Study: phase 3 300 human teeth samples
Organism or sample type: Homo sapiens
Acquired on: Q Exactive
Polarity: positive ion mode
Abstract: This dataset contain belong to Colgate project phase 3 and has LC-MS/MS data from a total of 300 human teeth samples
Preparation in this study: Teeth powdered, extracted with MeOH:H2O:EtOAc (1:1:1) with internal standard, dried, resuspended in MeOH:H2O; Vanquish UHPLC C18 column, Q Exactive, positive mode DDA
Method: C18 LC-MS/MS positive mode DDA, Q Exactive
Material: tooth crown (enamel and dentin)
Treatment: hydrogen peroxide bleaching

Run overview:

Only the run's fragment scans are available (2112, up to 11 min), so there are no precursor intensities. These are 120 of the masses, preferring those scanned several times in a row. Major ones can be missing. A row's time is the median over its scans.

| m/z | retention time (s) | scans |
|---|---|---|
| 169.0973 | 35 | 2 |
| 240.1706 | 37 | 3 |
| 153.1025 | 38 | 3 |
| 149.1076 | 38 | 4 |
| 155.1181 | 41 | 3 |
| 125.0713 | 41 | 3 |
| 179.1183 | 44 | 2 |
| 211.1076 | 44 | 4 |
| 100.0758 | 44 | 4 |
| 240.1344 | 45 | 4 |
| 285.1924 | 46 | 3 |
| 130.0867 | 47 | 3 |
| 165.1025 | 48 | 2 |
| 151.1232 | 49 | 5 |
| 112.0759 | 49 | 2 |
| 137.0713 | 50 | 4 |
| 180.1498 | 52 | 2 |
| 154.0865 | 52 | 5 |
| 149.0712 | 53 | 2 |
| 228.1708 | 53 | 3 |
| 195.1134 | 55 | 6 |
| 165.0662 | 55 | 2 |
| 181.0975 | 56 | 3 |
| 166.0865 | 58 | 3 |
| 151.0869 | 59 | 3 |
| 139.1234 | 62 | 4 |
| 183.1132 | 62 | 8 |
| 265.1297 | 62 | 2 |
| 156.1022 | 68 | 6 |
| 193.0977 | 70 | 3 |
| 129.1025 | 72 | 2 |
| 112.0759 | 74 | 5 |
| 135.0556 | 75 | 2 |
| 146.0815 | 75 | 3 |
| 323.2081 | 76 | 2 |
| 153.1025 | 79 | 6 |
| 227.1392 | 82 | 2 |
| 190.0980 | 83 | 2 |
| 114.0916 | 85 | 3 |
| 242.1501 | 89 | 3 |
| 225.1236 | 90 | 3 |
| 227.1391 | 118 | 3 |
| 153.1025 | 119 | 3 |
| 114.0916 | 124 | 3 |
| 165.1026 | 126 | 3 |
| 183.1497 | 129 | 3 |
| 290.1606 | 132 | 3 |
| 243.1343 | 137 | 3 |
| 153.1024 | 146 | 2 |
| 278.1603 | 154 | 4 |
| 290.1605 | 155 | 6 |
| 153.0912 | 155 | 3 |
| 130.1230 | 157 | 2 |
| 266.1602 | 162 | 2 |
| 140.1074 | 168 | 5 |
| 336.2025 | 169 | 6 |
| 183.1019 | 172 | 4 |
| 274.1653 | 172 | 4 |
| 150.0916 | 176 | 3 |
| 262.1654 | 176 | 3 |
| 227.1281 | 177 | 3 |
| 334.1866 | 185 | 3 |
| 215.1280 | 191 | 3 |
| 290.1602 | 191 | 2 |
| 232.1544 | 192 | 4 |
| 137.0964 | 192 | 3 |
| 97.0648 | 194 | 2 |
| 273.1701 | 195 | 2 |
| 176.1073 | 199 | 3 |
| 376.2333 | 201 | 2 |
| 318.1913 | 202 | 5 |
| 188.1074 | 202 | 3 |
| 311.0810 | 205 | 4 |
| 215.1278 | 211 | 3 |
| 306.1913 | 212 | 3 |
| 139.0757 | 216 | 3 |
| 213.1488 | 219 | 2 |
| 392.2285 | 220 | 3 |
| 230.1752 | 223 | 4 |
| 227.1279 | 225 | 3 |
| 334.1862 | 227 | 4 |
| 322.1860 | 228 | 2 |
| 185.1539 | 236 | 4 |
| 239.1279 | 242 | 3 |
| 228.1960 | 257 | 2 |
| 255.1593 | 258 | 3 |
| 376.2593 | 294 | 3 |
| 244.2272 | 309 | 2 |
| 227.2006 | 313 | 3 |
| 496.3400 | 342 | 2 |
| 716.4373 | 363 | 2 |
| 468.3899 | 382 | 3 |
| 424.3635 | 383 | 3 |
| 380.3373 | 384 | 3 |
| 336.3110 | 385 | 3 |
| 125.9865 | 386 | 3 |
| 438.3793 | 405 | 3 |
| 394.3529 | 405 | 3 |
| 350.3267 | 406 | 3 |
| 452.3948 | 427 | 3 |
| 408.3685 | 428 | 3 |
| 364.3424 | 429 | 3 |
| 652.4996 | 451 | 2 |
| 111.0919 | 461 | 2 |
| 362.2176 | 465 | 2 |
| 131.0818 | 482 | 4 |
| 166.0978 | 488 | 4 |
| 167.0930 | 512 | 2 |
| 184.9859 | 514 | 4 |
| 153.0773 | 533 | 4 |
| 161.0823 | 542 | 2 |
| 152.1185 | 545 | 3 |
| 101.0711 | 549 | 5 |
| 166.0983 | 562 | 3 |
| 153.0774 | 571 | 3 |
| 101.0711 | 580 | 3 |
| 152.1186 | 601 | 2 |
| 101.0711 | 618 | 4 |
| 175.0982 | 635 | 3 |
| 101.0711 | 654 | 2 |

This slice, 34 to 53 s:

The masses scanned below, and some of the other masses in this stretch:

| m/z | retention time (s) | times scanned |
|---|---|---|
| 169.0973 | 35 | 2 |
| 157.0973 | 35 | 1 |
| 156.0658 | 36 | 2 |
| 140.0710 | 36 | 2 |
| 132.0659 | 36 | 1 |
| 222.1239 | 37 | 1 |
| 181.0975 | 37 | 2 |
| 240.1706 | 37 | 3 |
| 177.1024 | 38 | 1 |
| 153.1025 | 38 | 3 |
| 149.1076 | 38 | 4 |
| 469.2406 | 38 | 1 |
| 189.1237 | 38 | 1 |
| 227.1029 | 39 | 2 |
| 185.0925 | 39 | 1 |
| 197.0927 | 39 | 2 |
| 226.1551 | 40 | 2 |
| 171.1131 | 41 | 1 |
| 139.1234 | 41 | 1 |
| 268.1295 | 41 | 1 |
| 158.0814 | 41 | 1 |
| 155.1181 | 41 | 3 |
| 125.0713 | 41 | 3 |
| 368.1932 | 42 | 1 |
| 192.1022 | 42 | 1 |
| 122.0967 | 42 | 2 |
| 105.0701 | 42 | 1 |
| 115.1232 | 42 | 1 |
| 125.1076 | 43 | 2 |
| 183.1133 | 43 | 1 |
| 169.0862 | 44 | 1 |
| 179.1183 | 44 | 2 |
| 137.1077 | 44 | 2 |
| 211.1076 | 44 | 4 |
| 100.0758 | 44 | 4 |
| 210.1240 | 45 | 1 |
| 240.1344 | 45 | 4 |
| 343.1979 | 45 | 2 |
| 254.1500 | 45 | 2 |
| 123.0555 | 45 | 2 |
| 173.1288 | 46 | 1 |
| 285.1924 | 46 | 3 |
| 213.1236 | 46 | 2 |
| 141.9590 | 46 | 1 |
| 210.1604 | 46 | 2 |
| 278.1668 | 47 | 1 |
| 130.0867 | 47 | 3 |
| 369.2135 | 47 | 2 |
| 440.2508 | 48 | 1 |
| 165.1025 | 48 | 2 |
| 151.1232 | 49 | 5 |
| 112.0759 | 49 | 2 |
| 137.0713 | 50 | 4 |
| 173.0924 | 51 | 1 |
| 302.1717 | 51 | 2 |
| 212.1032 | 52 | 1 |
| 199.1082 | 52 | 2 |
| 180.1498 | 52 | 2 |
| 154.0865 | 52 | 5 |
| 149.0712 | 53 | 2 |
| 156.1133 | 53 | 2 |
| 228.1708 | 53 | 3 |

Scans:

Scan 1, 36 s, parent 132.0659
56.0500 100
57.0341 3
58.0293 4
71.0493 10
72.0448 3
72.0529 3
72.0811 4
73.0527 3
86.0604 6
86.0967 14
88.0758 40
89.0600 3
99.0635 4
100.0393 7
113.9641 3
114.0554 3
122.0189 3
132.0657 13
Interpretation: C5H10NO3+; most likely C5H9NO3 as [M+H]+. No structure assigned. (p = 0.88).
Assigned peaks:
  132.0657: precursor
  100.0393: C4H6NO2+ (loss of CH4O)
  88.0758: C4H10NO+ (loss of CO2)
  86.0604: C4H8NO+ (loss of CH2O2)
  71.0493: C4H7O+ (loss of CH3NO2)
  58.0293: C2H4NO+ (loss of C3H6O2)
  56.0500: C3H6N+ (loss of C2H4O3)
Structure candidates for C5H9NO3 [M+H]+, most likely first:
  4-methoxy-4-methyl-1,3-oxazolidin-2-one, COC1(C)COC(=O)N1, p=4%
  4-methoxy-5-methyl-1,3-oxazolidin-2-one, COC1NC(=O)OC1C, p=3%
  COC1OC(=O)NC1C (in silico), p=3%
  something else, p=90%

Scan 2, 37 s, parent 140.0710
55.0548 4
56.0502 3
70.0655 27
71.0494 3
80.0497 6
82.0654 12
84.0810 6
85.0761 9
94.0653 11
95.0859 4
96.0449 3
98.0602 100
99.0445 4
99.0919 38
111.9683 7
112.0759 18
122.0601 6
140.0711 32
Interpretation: Composition C7H10NO2+; not identified further. (p = 0.98).
Assigned peaks:
  140.0711: precursor
  122.0601: C7H8NO+ (loss of H2O)
  112.0759: C6H10NO+ (loss of CO)
  99.0445: C5H7O2+ (loss of C2H3N)
  98.0602: C5H8NO+ (loss of C2H2O)
  94.0653: C6H8N+ (loss of CH2O2)
  84.0810: C5H10N+ (loss of C2O2)
  82.0654: C5H8N+ (loss of C2H2O2)
  80.0497: C5H6N+ (loss of C2H4O2)
  70.0655: C4H8N+ (loss of C3H2O2)
  55.0548: C4H7+ (loss of C3H3NO2)
Structure candidates for C7H9NO2 [M+H]+, most likely first:
  CC(=O)c1oc(C)nc1C, p=20%
  something else, p=80%

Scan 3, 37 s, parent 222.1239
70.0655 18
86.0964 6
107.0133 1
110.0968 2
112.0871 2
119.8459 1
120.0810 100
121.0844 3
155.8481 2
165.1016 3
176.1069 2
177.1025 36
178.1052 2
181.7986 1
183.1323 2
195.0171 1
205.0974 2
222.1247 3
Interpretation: Composition C11H16N3O2+; not identified further. (p = 0.99). Likely class: Carboxylic acids and derivatives.
Assigned peaks:
  222.1247: precursor
  177.1025: C10H13N2O+ (loss of CH3NO)
  120.0810: C8H10N+
  86.0964: C5H12N+
  70.0655: C4H8N+

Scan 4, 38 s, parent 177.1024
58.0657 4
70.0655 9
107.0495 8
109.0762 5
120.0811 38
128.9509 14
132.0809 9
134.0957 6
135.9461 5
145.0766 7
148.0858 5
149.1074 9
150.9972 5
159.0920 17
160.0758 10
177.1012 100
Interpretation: Composition C10H13N2O+; not identified further. Possibly formed in the source. (p = 1.00).
Assigned peaks:
  177.1012: precursor
  160.0758: C10H10NO+ (loss of NH3)
  159.0920: C10H11N2+ (loss of H2O)
  149.1074: C9H13N2+ (loss of CO)
  145.0766: C9H9N2+ (loss of CH4O)
  132.0809: C9H10N+ (loss of CH3NO)
  120.0811: C8H10N+ (loss of C2H3NO)
  109.0762: C6H9N2+ (loss of C4H4O)
  107.0495: C7H7O+ (loss of C3H6N2)
  70.0655: C4H8N+
  58.0657: C3H8N+

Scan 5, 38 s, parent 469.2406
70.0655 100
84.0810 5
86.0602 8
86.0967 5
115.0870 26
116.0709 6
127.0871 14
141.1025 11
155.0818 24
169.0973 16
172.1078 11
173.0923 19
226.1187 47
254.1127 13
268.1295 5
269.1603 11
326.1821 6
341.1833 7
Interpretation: C20H33N6O7+; most likely C20H32N6O7 as [M+H]+. No structure assigned. (p = 0.97). Likely class: Polypeptides.
Assigned peaks:
  341.1833: C15H25N4O5+
  326.1821: C14H24N5O4+
  269.1603: C11H25O7+
  268.1295: C12H18N3O4+
  254.1127: C9H14N6O3+•
  226.1187: C10H16N3O3+
  173.0923: C7H13N2O3+
  172.1078: C7H14N3O2+
  169.0973: C8H13N2O2+
  155.0818: C7H11N2O2+
  141.1025: C7H13N2O+
  127.0871: C6H11N2O+
  116.0709: C5H10NO2+
  115.0870: C5H11N2O+
  86.0967: C5H12N+
  86.0602: C4H8NO+
  84.0810: C5H10N+
  70.0655: C4H8N+

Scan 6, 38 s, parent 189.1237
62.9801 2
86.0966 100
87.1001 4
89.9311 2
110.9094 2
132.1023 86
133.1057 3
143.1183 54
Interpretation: C8H17N2O3+; most likely C8H16N2O3 as [M+H]+. No structure assigned. (p = 0.97). Likely class: Carboxylic acids and derivatives.
Assigned peaks:
  143.1183: C7H15N2O+ (loss of CH2O2)
  132.1023: C6H14NO2+ (loss of C2H3NO)
  86.0966: C5H12N+
Structure candidates for C8H16N2O3 [M+H]+, most likely first:
  Gly-Ile, CCC(C)C(NC(=O)CN)C(=O)O, p=15%
  Gly-Leu, CC(C)CC(NC(=O)CN)C(=O)O, p=12%
  something else, p=73%

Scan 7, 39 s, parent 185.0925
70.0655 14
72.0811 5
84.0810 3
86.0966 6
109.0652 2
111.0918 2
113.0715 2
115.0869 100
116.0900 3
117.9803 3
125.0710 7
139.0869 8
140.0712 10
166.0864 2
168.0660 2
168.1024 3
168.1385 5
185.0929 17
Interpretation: Composition C8H13N2O3+; not identified further. (p = 0.99).
Assigned peaks:
  185.0929: precursor
  140.0712: C7H10NO2+ (loss of CH3NO)
  139.0869: C7H11N2O+ (loss of CH2O2)
  125.0710: C6H9N2O+ (loss of C2H4O2)
  115.0869: C5H11N2O+ (loss of C3H2O2)
  86.0966: C5H12N+ (loss of C3HNO3)
  72.0811: C4H10N+
  70.0655: C4H8N+

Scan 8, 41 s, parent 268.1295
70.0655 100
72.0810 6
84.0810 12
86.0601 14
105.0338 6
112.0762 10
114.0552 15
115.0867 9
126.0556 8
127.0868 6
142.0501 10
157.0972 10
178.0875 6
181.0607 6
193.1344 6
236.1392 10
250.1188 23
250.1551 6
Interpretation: Tentative composition C12H18N3O4+. (p = 0.81).
Assigned peaks:
  250.1188: C12H16N3O3+ (loss of H2O)
  193.1344: C11H17N2O+ (loss of CHNO3)
  181.0607: C8H9N2O3+ (loss of C4H9NO)
  178.0875: C10H12NO2+ (loss of C2H6N2O2)
  157.0972: C7H13N2O2+
  142.0501: C6H8NO3+
  127.0868: C6H11N2O+
  126.0556: C6H8NO2+
  115.0867: C5H11N2O+
  114.0552: C5H8NO2+
  112.0762: C6H10NO+
  105.0338: C7H5O+
  86.0601: C4H8NO+
  84.0810: C5H10N+
  72.0810: C4H10N+
  70.0655: C4H8N+

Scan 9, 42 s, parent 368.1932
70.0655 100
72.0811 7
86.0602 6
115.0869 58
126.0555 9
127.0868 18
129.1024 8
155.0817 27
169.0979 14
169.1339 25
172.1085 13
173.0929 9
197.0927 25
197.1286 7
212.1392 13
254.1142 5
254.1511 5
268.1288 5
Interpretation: C16H26N5O5+; most likely C16H25N5O5 as [M+H]+. No structure assigned. (p = 0.87). Likely class: Polypeptides.
Assigned peaks:
  268.1288: C12H18N3O4+
  254.1511: C12H20N3O3+
  254.1142: C11H16N3O4+
  212.1392: C10H18N3O2+
  197.1286: C10H17N2O2+
  197.0927: C9H13N2O3+
  173.0929: C7H13N2O3+
  172.1085: C7H14N3O2+
  169.1339: C9H17N2O+
  169.0979: C8H13N2O2+
  155.0817: C7H11N2O2+
  129.1024: C6H13N2O+
  127.0868: C6H11N2O+
  126.0555: C6H8NO2+
  115.0869: C5H11N2O+
  86.0602: C4H8NO+
  72.0811: C4H10N+
  70.0655: C4H8N+
Structure candidates for C16H25N5O5 [M+H]+, most likely first:
  CC(NC(=O)C1CCCN1C=O)C(=O)NCC(=O)N1CCCC1C(N)=O (in silico), p=20%
  something else, p=80%

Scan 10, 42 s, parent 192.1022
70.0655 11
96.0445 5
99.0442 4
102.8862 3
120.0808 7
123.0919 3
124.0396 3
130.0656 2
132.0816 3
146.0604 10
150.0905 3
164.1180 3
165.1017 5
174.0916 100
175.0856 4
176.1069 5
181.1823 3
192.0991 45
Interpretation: Composition C11H14NO2+; not identified further. (p = 0.99).
Assigned peaks:
  174.0916: C11H12NO+ (loss of H2O)
  146.0604: C9H8NO+ (loss of C2H6O)
  120.0808: C8H10N+ (loss of C3H4O2)
  96.0445: C5H6NO+ (loss of C6H8O)
  70.0655: C4H8N+

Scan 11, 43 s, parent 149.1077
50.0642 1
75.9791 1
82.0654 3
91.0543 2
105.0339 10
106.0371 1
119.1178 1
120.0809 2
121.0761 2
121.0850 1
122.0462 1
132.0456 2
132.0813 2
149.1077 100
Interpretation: Composition C9H13N2+; not identified further. This scan alone may not settle the call.

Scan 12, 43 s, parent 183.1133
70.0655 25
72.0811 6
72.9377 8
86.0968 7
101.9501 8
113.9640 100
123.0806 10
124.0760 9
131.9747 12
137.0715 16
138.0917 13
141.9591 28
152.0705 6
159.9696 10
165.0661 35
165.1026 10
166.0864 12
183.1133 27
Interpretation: Tentative composition C9H15N2O2+. This scan alone may not settle the call. Some main peaks are unassigned, so the spectrum may be mixed.

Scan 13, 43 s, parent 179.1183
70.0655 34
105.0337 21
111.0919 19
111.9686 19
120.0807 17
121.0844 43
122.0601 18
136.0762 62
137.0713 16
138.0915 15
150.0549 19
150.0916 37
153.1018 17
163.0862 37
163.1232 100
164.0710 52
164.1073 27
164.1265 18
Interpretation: Tentative composition C10H15N2O+. (p = 0.76).
Assigned peaks:
  163.0862: C9H11N2O+ (loss of CH4)
  153.1018: C8H13N2O+ (loss of C2H2)
  150.0916: C9H12NO+ (loss of CH3N)
  138.0915: C8H12NO+ (loss of C2H3N)
  137.0713: C7H9N2O+ (loss of C3H6)
  136.0762: C8H10NO+ (loss of C2H5N)
  122.0601: C7H8NO+ (loss of C3H7N)
  120.0807: C8H10N+ (loss of C2H5NO)
  111.0919: C6H11N2+ (loss of C4H4O)
  105.0337: C7H5O+ (loss of C3H10N2)
  70.0655: C4H8N+

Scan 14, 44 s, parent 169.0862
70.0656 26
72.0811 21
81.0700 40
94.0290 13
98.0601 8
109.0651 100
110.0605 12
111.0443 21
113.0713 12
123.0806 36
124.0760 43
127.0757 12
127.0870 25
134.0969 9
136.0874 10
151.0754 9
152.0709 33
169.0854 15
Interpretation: Precursor loses C2H2O to 127.0757, CH2O2 to 123.0806, C2H4O2 to 109.0651. Low-mass fragments fit 136.0874 C7H10N3+, 134.0969 C9H12N+, 127.0870 C6H11N2O+, 127.0757 C7H11O2+, 124.0760 C7H10NO+, 123.0806 C8H11O+, 113.0713 C5H9N2O+, 111.0443 C6H7O2+, 110.0605 C6H8NO+, 109.0651 C7H9O+, 98.0601 C5H8NO+, 94.0290 C5H4NO+, 81.0700 C6H9+. No confident formula. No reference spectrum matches.

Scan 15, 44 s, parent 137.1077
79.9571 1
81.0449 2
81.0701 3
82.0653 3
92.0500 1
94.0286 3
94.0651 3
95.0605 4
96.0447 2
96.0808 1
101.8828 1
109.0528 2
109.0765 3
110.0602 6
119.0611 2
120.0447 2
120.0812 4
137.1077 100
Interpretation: C8H13N2+; most likely C8H12N2 as [M+H]+. No structure assigned. (p = 0.74).
Assigned peaks:
  137.1077: precursor
  120.0812: C8H10N+ (loss of NH3)
  109.0765: C6H9N2+ (loss of C2H4)
  96.0808: C6H10N+ (loss of C2H3N)
  95.0605: C5H7N2+ (loss of C3H6)
  94.0651: C6H8N+ (loss of C2H5N)
  92.0500: C6H6N+ (loss of C2H7N)
  82.0653: C5H8N+ (loss of C3H5N)
  81.0701: C6H9+ (loss of C2H4N2)
  81.0449: C4H5N2+ (loss of C4H8)
Structure candidates for C8H12N2 [M+H]+, most likely first:
  2-Isopropyl-5-methylpyrazine, Cc1cnc(C(C)C)cn1, p=27%
  2,3,5,6-Tetramethylpyrazine, Cc1nc(C)c(C)nc1C, p=17%
  2-ethyl-3,5-dimethylpyrazine, CCc1ncc(C)nc1C, p=5%
  something else, p=51%

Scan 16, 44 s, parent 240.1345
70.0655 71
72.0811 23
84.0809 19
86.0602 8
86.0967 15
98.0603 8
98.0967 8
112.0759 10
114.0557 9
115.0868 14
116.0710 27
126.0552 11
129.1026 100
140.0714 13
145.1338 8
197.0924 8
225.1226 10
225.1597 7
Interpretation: Composition C11H18N3O3+; not identified further. This scan alone may not settle the call. (p = 0.96).
Assigned peaks:
  197.0924: C9H13N2O3+ (loss of C2H5N)
  140.0714: C7H10NO2+
  129.1026: C6H13N2O+
  126.0552: C6H8NO2+
  116.0710: C5H10NO2+
  115.0868: C5H11N2O+
  114.0557: C5H8NO2+
  112.0759: C6H10NO+
  98.0967: C6H12N+
  98.0603: C5H8NO+
  86.0967: C5H12N+
  86.0602: C4H8NO+
  84.0809: C5H10N+
  72.0811: C4H10N+
  70.0655: C4H8N+

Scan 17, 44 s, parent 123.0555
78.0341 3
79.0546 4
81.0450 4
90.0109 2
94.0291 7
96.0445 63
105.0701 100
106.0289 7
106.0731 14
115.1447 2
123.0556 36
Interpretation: C6H7N2O+; most likely C6H6N2O as [M+H]+. No structure assigned.

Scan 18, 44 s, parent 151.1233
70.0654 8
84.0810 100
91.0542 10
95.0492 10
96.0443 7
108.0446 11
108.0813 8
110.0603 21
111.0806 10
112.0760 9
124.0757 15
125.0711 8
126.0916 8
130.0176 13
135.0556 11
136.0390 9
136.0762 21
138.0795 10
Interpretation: Tentative composition C9H15N2+. (p = 0.73).
Assigned peaks:
  108.0813: C7H10N+ (loss of C2H5N)
  91.0542: C7H7+ (loss of C2H8N2)
  84.0810: C5H10N+ (loss of C4H5N)
  70.0654: C4H8N+ (loss of C5H7N)

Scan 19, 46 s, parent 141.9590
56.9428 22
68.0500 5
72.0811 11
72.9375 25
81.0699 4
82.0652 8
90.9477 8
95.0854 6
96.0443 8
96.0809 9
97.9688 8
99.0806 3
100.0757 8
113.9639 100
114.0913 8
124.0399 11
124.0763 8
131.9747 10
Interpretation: Probably not a sample metabolite as such: iron adduct ion, FeC3H4NO2+. (p = 0.97)

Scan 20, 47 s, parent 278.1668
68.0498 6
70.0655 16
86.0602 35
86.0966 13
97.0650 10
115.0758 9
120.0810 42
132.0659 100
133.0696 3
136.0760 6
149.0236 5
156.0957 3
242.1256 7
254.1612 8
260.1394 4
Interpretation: Low-mass fragments fit 120.0810 C8H10N+, 86.0966 C5H12N+, 70.0655 C4H8N+, 68.0498 C4H6N+. Often a marker: 120.0810 (phenylalanine immonium), 70.0655 (proline immonium); isomers are possible. No confident formula. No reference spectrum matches.

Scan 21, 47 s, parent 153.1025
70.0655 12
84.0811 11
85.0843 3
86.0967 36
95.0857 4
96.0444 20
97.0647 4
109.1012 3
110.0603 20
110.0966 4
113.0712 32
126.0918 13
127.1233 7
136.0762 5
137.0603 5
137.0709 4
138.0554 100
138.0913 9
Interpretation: Composition C8H13N2O+; not identified further. (p = 0.95).
Assigned peaks:
  137.0709: C7H9N2O+ (loss of CH4)
  136.0762: C8H10NO+ (loss of NH3)
  126.0918: C7H12NO+ (loss of HCN)
  113.0712: C5H9N2O+ (loss of C3H4)
  110.0603: C6H8NO+ (loss of C2H5N)
  96.0444: C5H6NO+ (loss of C3H7N)
  95.0857: C7H11+ (loss of CH2N2O)
  86.0967: C5H12N+ (loss of C3HNO)
  84.0811: C5H10N+ (loss of C3H3NO)
  70.0655: C4H8N+ (loss of C4H5NO)

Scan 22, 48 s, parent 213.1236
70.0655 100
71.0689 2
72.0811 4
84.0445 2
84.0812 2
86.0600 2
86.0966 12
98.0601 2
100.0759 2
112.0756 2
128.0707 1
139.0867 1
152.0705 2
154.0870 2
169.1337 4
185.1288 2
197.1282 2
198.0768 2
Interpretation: Tentatively Pro-Pro, O=C(O)C1CCCN1C(=O)C1CCCN1 or a related isomer (C10H16N2O3, [M+H]+). (p = 0.56). Likely class: Carboxylic acids and derivatives.
Assigned peaks:
  86.0966: C5H12N+
  72.0811: C4H10N+
  70.0655: C4H8N+

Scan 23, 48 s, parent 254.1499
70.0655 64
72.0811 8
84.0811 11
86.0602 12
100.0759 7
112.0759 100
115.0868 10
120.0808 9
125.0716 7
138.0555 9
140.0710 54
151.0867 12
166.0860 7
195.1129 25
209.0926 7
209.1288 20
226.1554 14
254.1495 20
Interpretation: C12H20N3O3+; most likely C12H19N3O3 as [M+H]+. No structure assigned. (p = 0.88). Likely class: Carboxylic acids and derivatives.
Assigned peaks:
  254.1495: precursor
  226.1554: C11H20N3O2+ (loss of CO)
  209.1288: C11H17N2O2+ (loss of CH3NO)
  209.0926: C10H13N2O3+ (loss of C2H7N)
  195.1129: C10H15N2O2+ (loss of C2H5NO)
  166.0860: C9H12NO2+ (loss of C3H8N2O)
  151.0867: C8H11N2O+
  140.0710: C7H10NO2+
  138.0555: C7H8NO2+
  125.0716: C6H9N2O+
  120.0808: C8H10N+
  115.0868: C5H11N2O+
  112.0759: C6H10NO+
  100.0759: C5H10NO+
  86.0602: C4H8NO+
  84.0811: C5H10N+
  72.0811: C4H10N+
  70.0655: C4H8N+
Structure candidates for C12H19N3O3 [M+H]+, most likely first:
  CC(=O)N1CCCC1C(=O)N1CCCC1C(N)=O, p=49%
  CC=C(NC(=O)C1CCCN1C(C)=O)C(=O)NC, p=3%
  something else, p=48%

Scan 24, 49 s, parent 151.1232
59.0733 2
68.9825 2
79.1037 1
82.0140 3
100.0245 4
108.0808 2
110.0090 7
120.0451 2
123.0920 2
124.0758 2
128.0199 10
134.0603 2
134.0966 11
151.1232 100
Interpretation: Composition C9H15N2+; not identified further.

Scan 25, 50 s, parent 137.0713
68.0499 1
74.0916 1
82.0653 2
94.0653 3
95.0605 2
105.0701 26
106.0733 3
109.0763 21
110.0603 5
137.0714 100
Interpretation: Composition C7H9N2O+; not identified further. (p = 0.98).
Assigned peaks:
  137.0714: precursor
  110.0603: C6H8NO+ (loss of HCN)
  109.0763: C6H9N2+ (loss of CO)
  95.0605: C5H7N2+ (loss of C2H2O)
  94.0653: C6H8N+ (loss of HNCO)
  82.0653: C5H8N+ (loss of C2HNO)
  68.0499: C4H6N+ (loss of C3H3NO)

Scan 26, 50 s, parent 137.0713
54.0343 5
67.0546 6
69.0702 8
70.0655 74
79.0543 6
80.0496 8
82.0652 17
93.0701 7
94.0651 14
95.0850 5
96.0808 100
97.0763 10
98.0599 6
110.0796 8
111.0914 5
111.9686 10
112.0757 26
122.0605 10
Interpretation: Tentative composition C7H9N2O+. Some main peaks are unassigned, so the spectrum may be mixed.

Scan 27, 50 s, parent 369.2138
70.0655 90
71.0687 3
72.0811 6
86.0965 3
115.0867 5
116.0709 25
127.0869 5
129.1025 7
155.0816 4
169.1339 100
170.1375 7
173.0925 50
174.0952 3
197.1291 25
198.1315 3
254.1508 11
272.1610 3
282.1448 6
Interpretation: Likely Pro-Val-Gly-Pro, CC(C)C(NC(=O)C1CCCN1)C(=O)NCC(=O)N1CCCC1C(=O)O or a close isomer (C17H28N4O5, [M+H]+). (p = 0.73). Likely class: Polypeptides.
Assigned peaks:
  282.1448: C13H20N3O4+ (loss of C4H9NO)
  254.1508: C12H20N3O3+
  197.1291: C10H17N2O2+
  173.0925: C7H13N2O3+
  169.1339: C9H17N2O+
  155.0816: C7H11N2O2+
  129.1025: C6H13N2O+
  127.0869: C6H11N2O+
  116.0709: C5H10NO2+
  115.0867: C5H11N2O+
  72.0811: C4H10N+
  70.0655: C4H8N+

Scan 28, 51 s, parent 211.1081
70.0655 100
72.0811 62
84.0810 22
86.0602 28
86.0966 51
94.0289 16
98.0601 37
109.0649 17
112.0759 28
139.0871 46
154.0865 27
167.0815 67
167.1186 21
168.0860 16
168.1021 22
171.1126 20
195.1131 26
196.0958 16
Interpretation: C10H15N2O3+; most likely C10H14N2O3 as [M+H]+. No structure assigned. (p = 0.82). Likely class: Carboxylic acids and derivatives. This scan alone may not settle the call.
Assigned peaks:
  168.1021: C9H14NO2+ (loss of HNCO)
  167.1186: C9H15N2O+ (loss of CO2)
  167.0815: C8H11N2O2+ (loss of C2H4O)
  154.0865: C8H12NO2+ (loss of C2H3NO)
  139.0871: C7H11N2O+ (loss of C3H4O2)
  112.0759: C6H10NO+ (loss of C4H5NO2)
  109.0649: C7H9O+
  98.0601: C5H8NO+
  94.0289: C5H4NO+
  86.0966: C5H12N+
  86.0602: C4H8NO+
  84.0810: C5H10N+
  72.0811: C4H10N+
  70.0655: C4H8N+

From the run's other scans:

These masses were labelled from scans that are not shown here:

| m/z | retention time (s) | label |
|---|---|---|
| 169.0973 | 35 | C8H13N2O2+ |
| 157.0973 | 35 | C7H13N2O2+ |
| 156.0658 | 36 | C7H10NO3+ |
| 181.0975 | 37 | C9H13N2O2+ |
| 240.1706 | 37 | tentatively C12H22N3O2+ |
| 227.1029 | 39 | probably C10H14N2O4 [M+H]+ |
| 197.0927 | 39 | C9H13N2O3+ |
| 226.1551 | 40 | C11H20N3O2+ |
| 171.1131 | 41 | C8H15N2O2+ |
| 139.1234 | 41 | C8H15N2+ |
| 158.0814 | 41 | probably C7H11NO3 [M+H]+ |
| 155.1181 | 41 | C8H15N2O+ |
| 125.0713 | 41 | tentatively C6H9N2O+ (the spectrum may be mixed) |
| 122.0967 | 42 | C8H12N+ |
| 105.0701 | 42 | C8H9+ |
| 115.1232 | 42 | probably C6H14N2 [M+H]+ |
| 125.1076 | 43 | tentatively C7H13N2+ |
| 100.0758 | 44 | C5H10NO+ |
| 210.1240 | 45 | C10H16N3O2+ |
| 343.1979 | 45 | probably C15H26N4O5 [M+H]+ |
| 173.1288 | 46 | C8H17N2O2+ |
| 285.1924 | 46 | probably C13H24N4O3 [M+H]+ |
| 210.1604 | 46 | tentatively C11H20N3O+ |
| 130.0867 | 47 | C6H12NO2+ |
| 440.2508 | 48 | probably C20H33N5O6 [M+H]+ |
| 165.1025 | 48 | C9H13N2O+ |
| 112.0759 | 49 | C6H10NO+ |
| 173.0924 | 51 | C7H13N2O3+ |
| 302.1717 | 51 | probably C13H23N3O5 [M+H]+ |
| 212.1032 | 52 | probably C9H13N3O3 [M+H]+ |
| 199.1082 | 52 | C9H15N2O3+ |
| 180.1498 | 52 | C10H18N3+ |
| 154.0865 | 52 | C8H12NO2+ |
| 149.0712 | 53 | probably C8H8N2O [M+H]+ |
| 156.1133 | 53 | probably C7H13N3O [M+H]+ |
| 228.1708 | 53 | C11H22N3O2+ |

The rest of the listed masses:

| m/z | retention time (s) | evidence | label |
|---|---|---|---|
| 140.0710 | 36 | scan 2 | C7H10NO2+ |
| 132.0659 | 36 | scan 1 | probably C5H9NO3 [M+H]+ |
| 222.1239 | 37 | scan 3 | C11H16N3O2+ |
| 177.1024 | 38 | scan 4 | C10H13N2O+ |
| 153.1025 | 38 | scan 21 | C8H13N2O+ |
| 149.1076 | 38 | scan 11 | probably C9H13N2+ |
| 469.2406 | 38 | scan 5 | probably C20H32N6O7 [M+H]+ |
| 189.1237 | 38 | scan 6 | probably C8H16N2O3 [M+H]+ |
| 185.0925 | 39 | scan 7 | C8H13N2O3+ |
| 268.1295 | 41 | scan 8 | tentatively C12H18N3O4+ |
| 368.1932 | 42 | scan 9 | probably C16H25N5O5 [M+H]+ |
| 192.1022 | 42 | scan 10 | C11H14NO2+ |
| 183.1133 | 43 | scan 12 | tentatively C9H15N2O2+ (the spectrum may be mixed) |
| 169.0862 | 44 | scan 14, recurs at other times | not assigned (perhaps background, or a peak's tail) |
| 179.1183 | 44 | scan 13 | tentatively C10H15N2O+ |
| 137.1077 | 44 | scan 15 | probably C8H12N2 [M+H]+ |
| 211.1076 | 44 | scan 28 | probably C10H14N2O3 [M+H]+ |
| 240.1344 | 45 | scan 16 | probably C11H18N3O3+ |
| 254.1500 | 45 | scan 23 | probably C12H19N3O3 [M+H]+ |
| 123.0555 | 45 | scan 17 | probably C6H6N2O [M+H]+ |
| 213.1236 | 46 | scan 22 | tentatively Pro-Pro or an isomer, C10H16N2O3 [M+H]+ |
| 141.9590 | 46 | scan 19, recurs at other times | probably an iron adduct ion (perhaps background, or a peak's tail) |
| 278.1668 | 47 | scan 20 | not assigned |
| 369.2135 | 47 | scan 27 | likely Pro-Val-Gly-Pro or an isomer, C17H28N4O5 [M+H]+ |
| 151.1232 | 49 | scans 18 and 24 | tentatively C9H15N2+ |
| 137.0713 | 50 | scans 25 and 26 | C7H9N2O+ |